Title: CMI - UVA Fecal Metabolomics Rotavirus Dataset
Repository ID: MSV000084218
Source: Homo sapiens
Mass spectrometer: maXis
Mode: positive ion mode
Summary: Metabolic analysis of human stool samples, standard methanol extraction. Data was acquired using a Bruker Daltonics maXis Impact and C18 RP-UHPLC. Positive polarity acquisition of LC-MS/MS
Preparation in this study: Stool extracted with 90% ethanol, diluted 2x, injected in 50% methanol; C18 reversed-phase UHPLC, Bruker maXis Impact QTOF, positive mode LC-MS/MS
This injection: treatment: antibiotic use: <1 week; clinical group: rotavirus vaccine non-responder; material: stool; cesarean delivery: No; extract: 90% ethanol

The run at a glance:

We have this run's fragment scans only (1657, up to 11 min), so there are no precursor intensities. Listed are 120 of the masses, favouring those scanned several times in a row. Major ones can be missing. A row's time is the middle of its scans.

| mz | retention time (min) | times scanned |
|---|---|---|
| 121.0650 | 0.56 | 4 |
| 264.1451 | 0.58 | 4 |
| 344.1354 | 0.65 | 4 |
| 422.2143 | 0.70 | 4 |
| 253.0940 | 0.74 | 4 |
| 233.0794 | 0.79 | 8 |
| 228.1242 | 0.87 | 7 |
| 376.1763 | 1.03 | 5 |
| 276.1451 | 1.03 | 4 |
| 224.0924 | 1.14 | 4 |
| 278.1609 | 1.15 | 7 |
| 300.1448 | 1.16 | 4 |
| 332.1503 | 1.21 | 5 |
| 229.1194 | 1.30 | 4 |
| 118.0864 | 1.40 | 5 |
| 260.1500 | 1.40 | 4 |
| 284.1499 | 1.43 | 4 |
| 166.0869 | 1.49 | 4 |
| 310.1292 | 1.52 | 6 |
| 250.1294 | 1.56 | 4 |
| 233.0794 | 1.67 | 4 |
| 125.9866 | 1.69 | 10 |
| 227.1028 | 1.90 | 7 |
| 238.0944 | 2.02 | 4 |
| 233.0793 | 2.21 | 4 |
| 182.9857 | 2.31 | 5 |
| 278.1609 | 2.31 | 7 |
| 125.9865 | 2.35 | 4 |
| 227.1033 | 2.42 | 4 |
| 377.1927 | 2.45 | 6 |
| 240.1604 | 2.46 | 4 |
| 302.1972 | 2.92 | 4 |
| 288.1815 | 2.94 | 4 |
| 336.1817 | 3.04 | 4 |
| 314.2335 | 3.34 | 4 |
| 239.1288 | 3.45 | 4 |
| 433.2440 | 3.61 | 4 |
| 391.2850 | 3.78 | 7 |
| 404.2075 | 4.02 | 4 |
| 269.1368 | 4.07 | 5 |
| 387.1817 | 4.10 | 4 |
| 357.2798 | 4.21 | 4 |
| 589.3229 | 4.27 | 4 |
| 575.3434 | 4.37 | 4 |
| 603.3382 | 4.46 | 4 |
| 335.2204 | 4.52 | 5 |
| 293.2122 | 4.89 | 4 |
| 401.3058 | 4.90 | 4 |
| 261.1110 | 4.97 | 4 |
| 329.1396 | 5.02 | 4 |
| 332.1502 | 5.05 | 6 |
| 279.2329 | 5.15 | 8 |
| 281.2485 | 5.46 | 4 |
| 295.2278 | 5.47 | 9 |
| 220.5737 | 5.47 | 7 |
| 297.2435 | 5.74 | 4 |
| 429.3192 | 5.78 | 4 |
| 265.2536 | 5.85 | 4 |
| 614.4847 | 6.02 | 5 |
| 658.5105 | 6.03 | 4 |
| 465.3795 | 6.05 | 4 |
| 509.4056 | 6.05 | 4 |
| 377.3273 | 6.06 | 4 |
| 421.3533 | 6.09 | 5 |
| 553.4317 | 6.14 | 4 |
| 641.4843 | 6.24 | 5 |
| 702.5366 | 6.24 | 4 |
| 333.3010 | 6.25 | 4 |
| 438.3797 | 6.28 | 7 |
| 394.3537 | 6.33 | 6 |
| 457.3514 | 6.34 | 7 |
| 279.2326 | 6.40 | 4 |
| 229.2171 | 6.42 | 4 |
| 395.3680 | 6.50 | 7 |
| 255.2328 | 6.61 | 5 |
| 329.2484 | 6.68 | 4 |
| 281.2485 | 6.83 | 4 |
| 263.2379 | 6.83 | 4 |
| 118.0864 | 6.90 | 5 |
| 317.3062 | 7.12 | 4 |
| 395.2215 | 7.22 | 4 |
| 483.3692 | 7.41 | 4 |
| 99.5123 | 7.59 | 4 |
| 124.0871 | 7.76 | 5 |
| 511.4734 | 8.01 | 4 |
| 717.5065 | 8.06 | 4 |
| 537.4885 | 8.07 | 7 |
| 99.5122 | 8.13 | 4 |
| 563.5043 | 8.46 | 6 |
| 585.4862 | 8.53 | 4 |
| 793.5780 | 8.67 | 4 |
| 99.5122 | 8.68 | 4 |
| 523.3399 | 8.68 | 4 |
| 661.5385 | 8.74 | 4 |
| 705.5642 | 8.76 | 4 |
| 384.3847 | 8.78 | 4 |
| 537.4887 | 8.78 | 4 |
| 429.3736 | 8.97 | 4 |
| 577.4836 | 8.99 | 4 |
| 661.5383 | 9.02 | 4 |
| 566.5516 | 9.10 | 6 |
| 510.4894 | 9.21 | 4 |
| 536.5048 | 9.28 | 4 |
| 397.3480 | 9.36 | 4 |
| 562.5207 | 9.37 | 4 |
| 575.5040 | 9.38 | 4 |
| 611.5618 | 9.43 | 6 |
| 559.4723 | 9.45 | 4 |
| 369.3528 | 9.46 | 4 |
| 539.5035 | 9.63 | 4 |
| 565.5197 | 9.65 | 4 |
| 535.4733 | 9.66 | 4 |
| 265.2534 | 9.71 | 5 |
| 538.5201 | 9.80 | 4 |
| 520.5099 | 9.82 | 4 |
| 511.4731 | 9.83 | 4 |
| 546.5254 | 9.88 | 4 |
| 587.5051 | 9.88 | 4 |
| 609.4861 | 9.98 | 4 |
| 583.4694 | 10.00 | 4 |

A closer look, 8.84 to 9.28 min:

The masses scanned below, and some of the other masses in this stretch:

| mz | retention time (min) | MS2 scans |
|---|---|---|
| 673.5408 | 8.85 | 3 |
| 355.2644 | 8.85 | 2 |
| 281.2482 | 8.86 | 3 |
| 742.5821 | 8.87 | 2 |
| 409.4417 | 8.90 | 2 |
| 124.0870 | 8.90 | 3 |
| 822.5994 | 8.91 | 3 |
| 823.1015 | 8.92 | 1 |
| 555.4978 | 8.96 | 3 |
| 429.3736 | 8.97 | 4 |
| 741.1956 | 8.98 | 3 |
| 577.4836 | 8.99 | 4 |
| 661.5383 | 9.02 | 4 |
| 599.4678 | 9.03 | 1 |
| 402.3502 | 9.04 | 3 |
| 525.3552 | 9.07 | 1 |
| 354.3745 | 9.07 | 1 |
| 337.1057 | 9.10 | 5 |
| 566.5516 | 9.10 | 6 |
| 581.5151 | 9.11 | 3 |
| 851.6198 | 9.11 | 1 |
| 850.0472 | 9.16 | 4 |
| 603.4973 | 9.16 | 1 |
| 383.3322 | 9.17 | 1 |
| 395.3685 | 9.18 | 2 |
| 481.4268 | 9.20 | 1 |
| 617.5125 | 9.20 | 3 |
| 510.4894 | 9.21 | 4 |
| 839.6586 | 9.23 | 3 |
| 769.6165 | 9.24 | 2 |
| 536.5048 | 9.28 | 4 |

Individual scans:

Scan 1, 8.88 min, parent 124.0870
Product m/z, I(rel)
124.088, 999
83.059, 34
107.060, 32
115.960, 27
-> Ion formula C6H10N3+; adduct and structure open.

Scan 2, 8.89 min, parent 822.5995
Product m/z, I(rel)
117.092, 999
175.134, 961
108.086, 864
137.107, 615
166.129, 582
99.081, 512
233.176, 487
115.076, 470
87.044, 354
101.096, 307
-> Small ions: 137.107 C8H13N2+, 115.076 C6H11O2+, 99.081 C6H11O+, 87.044 C4H7O2+.

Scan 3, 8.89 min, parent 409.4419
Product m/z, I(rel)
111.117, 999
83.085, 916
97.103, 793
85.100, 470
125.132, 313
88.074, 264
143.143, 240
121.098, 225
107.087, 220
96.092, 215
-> Tentative composition C28H57O+. Some main peaks are unassigned, so the spectrum may be mixed.

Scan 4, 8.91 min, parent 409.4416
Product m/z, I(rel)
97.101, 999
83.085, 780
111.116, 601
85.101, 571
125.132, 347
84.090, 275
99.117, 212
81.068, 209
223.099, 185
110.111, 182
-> Tentatively the lipid FOH 28:1 (C28H56O, [M+H]+).
Annotated peaks:
  125.132 C9H17+
  111.116 C8H15+
  99.117 C7H15+
  97.101 C7H13+
  85.101 C6H13+
  83.085 C6H11+

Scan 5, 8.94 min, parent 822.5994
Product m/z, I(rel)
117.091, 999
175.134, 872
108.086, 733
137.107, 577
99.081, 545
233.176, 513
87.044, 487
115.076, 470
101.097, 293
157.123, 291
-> Small ions: 157.123 C9H17O2+, 115.076 C6H11O2+, 101.097 C6H13O+, 99.081 C6H11O+, 87.044 C4H7O2+.

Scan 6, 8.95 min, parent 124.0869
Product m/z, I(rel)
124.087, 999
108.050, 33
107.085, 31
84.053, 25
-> Tentative composition C6H10N3+. This scan alone may not settle the call.

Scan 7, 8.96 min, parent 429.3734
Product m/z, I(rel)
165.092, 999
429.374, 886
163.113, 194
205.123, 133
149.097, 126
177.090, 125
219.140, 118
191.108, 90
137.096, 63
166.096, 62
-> Ion formula C29H49O2+; adduct and structure open. Class: Prenol lipids.
Annotated peaks:
  429.374 C29H49O2+ (precursor)
  205.123 C13H17O2+
  191.108 C12H15O2+
  177.090 C11H13O2+
  165.092 C10H13O2+
  163.113 C11H15O+
  137.096 C9H13O+

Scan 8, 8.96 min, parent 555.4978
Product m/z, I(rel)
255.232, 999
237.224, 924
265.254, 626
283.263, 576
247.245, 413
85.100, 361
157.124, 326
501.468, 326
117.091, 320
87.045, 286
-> Tentative composition C34H67O5+. This scan alone may not settle the call.

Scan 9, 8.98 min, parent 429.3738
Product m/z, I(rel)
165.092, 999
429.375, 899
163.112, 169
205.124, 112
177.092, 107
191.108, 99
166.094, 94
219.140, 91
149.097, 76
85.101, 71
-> Ion formula C29H49O2+; adduct and structure open.
Annotated peaks:
  429.375 C29H49O2+ (precursor)
  177.092 C11H13O2+
  165.092 C10H13O2+
  163.112 C11H15O+
  149.097 C10H13O+
  85.101 C6H13+

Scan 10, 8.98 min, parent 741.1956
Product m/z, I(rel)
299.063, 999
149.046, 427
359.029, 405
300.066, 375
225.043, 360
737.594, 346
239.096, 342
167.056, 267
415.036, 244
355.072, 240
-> Likely siloxane background ion.

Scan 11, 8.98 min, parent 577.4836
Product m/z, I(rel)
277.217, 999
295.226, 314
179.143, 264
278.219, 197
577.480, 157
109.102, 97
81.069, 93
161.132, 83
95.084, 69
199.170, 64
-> Tentative composition C36H65O5+. This scan alone may not settle the call.
Annotated peaks:
  277.217 C18H29O2+
  199.170 C12H23O2+
  179.143 C12H19O+
  161.132 C12H17+
  81.069 C6H9+

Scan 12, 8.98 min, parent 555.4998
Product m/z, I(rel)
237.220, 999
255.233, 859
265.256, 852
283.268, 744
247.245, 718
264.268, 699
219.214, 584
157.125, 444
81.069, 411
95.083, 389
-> Tentative composition C34H67O5+. This scan alone may not settle the call. Some main peaks are unassigned, so the spectrum may be mixed.

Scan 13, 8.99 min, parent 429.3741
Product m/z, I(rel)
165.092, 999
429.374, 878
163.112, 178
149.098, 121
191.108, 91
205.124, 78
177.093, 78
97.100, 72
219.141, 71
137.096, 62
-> Ion formula C29H49O2+; adduct and structure open.
Annotated peaks:
  429.374 C29H49O2+ (precursor)
  205.124 C13H17O2+
  191.108 C12H15O2+
  165.092 C10H13O2+
  163.112 C11H15O+
  137.096 C9H13O+

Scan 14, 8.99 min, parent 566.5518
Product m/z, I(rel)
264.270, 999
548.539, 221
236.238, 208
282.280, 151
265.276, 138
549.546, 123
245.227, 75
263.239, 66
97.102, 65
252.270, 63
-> Level 3: Cer 18:1;O2/18:0 | C36H71NO3 | [M+H]+. Double-bond positions are not determined.
Annotated peaks:
  548.539 C36H70NO2+ (H2O lost)
  282.280 C18H36NO+
  264.270 C18H34N+
  263.239 C18H31O+
  252.270 C17H34N+
  245.227 C18H29+
  236.238 C16H30N+
  97.102 C7H13+

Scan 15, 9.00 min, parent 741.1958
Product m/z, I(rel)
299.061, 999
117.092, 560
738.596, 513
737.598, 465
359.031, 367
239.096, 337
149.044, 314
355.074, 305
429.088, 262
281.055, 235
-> Small ions: 117.092 C6H13O2+.

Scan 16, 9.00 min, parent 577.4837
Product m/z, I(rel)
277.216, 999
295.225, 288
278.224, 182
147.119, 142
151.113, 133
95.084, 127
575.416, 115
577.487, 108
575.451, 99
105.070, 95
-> Tentative composition C36H65O5+. This scan alone may not settle the call.
Annotated peaks:
  577.487 C36H65O5+ (precursor)
  278.224 C18H30O2+•
  277.216 C18H29O2+
  105.070 C8H9+

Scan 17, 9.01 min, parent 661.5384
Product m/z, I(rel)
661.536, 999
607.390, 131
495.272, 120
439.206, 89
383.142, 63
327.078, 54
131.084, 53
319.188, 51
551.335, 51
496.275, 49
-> Tentative composition C36H73N2O8+.

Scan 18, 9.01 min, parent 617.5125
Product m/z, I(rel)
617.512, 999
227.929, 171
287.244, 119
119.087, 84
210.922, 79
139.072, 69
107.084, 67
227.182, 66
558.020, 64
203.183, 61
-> No confident match or formula.

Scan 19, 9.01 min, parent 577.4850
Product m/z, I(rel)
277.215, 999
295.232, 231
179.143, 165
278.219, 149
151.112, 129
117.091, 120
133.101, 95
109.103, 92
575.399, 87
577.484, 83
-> Tentative composition C36H65O5+.

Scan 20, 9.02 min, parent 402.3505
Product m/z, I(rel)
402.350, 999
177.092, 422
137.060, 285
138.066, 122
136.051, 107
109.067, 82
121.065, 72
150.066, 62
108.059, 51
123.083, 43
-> Formula candidates: C23H49NO2P+, score 0.11.

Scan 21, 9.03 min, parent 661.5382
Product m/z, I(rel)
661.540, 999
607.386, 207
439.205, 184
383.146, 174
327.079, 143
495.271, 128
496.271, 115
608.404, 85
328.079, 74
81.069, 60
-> No confident match or formula.

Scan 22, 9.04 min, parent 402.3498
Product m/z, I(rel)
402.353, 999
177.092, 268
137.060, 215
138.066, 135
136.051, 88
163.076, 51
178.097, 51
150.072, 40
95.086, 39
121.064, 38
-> Small ions: 138.066 C6H8N3O+, 95.086 C7H11+.

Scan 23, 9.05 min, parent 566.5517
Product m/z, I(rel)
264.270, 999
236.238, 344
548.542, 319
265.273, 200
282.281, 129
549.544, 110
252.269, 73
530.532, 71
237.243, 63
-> ceramide; Cer 36:1;O2; C36H71NO3; [M+H]+.
Annotated peaks:
  548.542 C36H70NO2+ (H2O lost)
  530.532 C36H68NO+ (2 H2O lost)
  264.270 C18H34N+
  252.269 C17H34N+
  236.238 C16H30N+

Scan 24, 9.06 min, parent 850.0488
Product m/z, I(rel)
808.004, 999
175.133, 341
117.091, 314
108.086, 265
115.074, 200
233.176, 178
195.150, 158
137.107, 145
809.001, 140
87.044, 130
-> Mass differences fit C3H6 to 808.004. Small ions: 137.107 C8H13N2+, 117.091 C6H13O2+, 87.044 C4H7O2+.

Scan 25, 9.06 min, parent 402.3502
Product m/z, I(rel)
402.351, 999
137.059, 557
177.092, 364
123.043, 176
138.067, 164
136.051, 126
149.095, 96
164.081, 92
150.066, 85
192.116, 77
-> No confident match or formula.

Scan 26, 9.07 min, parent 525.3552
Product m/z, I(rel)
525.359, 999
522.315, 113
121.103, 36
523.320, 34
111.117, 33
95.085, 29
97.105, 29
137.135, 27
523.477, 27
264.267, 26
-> Small ions: 111.117 C8H15+, 95.085 C7H11+.

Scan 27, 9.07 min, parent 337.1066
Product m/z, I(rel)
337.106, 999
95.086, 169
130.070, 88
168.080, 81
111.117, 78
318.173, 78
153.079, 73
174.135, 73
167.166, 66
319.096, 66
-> Tentative composition C18H18NaO5+. This scan alone may not settle the call.

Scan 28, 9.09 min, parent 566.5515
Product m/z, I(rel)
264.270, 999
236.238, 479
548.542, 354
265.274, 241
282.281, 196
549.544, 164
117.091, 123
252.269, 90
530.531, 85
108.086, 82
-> ceramide; Cer 36:1;O2; C36H71NO3; [M+H]+. Only the total of carbons and double bonds is known.
Annotated peaks:
  548.542 C36H70NO2+ (H2O lost)
  530.531 C36H68NO+ (2 H2O lost)
  252.269 C17H34N+
  236.238 C16H30N+
  117.091 C6H13O2+

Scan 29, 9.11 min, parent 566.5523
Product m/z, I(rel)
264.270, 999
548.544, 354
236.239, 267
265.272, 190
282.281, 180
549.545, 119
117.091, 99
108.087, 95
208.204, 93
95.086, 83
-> ceramide; Cer 18:1;O2/18:0; C36H71NO3; [M+H]+. Double-bond positions are not determined.
Annotated peaks:
  282.281 C18H36NO+
  264.270 C18H34N+
  117.091 C6H13O2+
  95.086 C7H11+

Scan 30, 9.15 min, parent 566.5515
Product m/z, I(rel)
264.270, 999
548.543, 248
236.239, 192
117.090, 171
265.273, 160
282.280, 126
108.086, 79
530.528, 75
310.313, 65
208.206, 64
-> Fragments are those of a ceramide. Mass fits Cer 18:1;O2/18:0, C36H71NO3, as [M+H]+.
Annotated peaks:
  548.543 C36H70NO2+ (H2O lost)
  530.528 C36H68NO+ (2 H2O lost)
  282.280 C18H36NO+
  264.270 C18H34N+
  208.206 C14H26N+
  117.090 C6H13O2+

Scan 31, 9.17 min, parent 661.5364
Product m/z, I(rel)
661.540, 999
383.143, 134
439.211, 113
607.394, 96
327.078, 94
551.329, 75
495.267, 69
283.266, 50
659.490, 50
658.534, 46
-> Unassigned.

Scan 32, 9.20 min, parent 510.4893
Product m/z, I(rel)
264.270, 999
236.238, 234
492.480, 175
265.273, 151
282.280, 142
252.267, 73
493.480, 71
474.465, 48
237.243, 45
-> Cer 18:1;O2/14:0, C32H63NO3, [M+H]+; ceramide by its class-specific fragments. Double-bond positions are not determined.
Annotated peaks:
  492.480 C32H62NO2+ (H2O lost)
  282.280 C18H36NO+
  264.270 C18H34N+
  236.238 C16H30N+

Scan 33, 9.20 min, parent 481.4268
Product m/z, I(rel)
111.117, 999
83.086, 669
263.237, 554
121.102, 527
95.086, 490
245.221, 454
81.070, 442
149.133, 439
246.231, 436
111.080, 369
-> Likely formula C30H56O4 ([M+H]+, ion C30H57O4+). This scan alone may not settle the call.
Annotated peaks:
  263.237 C18H31O+
  149.133 C11H17+
  121.102 C9H13+
  111.117 C8H15+
  111.080 C7H11O+
  95.086 C7H11+
  83.086 C6H11+
  81.070 C6H9+
Ranked candidates for C30H56O4 [M+H]+:
  dodecanoyl (Z,12R)-12-hydroxyoctadec-9-enoate, CCCCCCCCCCCC(=O)OC(=O)CCCCCCCC=CCC(O)CCCCCC 6%
  CCCCCCCCCCOC(=O)CCCCCCCC=CCC(CCCCCC)OC(C)=O (in silico) 4%
  something else 90%

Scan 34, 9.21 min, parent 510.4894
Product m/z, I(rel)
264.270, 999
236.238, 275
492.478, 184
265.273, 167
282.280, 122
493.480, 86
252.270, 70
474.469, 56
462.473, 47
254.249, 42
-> The fragments point to ceramide: Cer 18:1;O2/14:0, C32H63NO3, [M+H]+. Double-bond positions are not determined.
Annotated peaks:
  492.478 C32H62NO2+ (H2O lost)
  474.469 C32H60NO+ (2 H2O lost)
  282.280 C18H36NO+
  264.270 C18H34N+
  254.249 C16H32NO+
  236.238 C16H30N+

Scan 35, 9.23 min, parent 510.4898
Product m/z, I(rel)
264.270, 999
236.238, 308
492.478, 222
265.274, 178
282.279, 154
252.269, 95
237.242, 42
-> [M+H]+ of Cer 32:1;O2, C32H63NO3 (rule-based lipid annotation).
Annotated peaks:
  492.478 C32H62NO2+ (H2O lost)
  282.279 C18H36NO+
  264.270 C18H34N+
  252.269 C17H34N+
  236.238 C16H30N+

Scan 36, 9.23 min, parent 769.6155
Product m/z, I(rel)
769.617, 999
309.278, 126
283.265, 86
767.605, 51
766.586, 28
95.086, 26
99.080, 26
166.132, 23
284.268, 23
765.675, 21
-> Small ions: 95.086 C7H11+.

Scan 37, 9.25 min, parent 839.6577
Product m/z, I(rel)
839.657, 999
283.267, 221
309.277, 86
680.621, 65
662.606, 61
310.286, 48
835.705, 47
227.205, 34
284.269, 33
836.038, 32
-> No confident match or formula.

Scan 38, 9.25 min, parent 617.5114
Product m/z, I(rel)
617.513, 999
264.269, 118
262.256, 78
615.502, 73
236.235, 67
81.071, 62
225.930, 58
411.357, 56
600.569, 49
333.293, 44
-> Not annotated.

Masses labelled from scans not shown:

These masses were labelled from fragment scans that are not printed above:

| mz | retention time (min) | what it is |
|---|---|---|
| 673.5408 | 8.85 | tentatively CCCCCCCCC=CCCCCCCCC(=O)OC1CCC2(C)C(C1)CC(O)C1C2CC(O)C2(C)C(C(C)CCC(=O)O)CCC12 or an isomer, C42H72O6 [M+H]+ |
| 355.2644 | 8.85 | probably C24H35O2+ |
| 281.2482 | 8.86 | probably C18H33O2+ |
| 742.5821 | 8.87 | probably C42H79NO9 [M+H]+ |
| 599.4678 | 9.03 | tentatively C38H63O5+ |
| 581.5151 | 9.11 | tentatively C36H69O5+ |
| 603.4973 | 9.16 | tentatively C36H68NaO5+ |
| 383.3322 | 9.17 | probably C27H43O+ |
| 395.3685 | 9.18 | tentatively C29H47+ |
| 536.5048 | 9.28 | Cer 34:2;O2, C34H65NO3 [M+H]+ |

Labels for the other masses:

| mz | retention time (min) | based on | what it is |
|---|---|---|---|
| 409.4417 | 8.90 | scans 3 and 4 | tentatively FOH 28:1, C28H56O [M+H]+ |
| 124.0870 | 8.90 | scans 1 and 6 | probably C6H10N3+ |
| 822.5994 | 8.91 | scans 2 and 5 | unknown |
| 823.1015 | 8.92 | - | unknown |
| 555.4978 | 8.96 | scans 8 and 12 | tentatively C34H67O5+ |
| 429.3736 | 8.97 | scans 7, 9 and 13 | C29H49O2+ |
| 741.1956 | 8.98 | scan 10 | probably a siloxane background ion |
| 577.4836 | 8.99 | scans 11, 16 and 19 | tentatively C36H65O5+ |
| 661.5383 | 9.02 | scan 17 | tentatively C36H73N2O8+ |
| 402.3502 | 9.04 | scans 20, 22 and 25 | unknown |
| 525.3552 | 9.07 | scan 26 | unknown |
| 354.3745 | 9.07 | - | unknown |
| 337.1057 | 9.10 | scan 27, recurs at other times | tentatively C18H18NaO5+ (perhaps background, or a peak's tail) |
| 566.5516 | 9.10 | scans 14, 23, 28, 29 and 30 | Cer 18:1;O2/18:0, C36H71NO3 [M+H]+ |
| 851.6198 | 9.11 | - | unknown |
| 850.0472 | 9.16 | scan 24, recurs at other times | unknown (perhaps background, or a peak's tail) |
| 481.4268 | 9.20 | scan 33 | probably C30H56O4 [M+H]+ |
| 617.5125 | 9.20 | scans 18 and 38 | unknown |
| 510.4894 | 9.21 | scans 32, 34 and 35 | Cer 18:1;O2/14:0, C32H63NO3 [M+H]+ |
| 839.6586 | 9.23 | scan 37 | unknown |
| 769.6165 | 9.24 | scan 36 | unknown |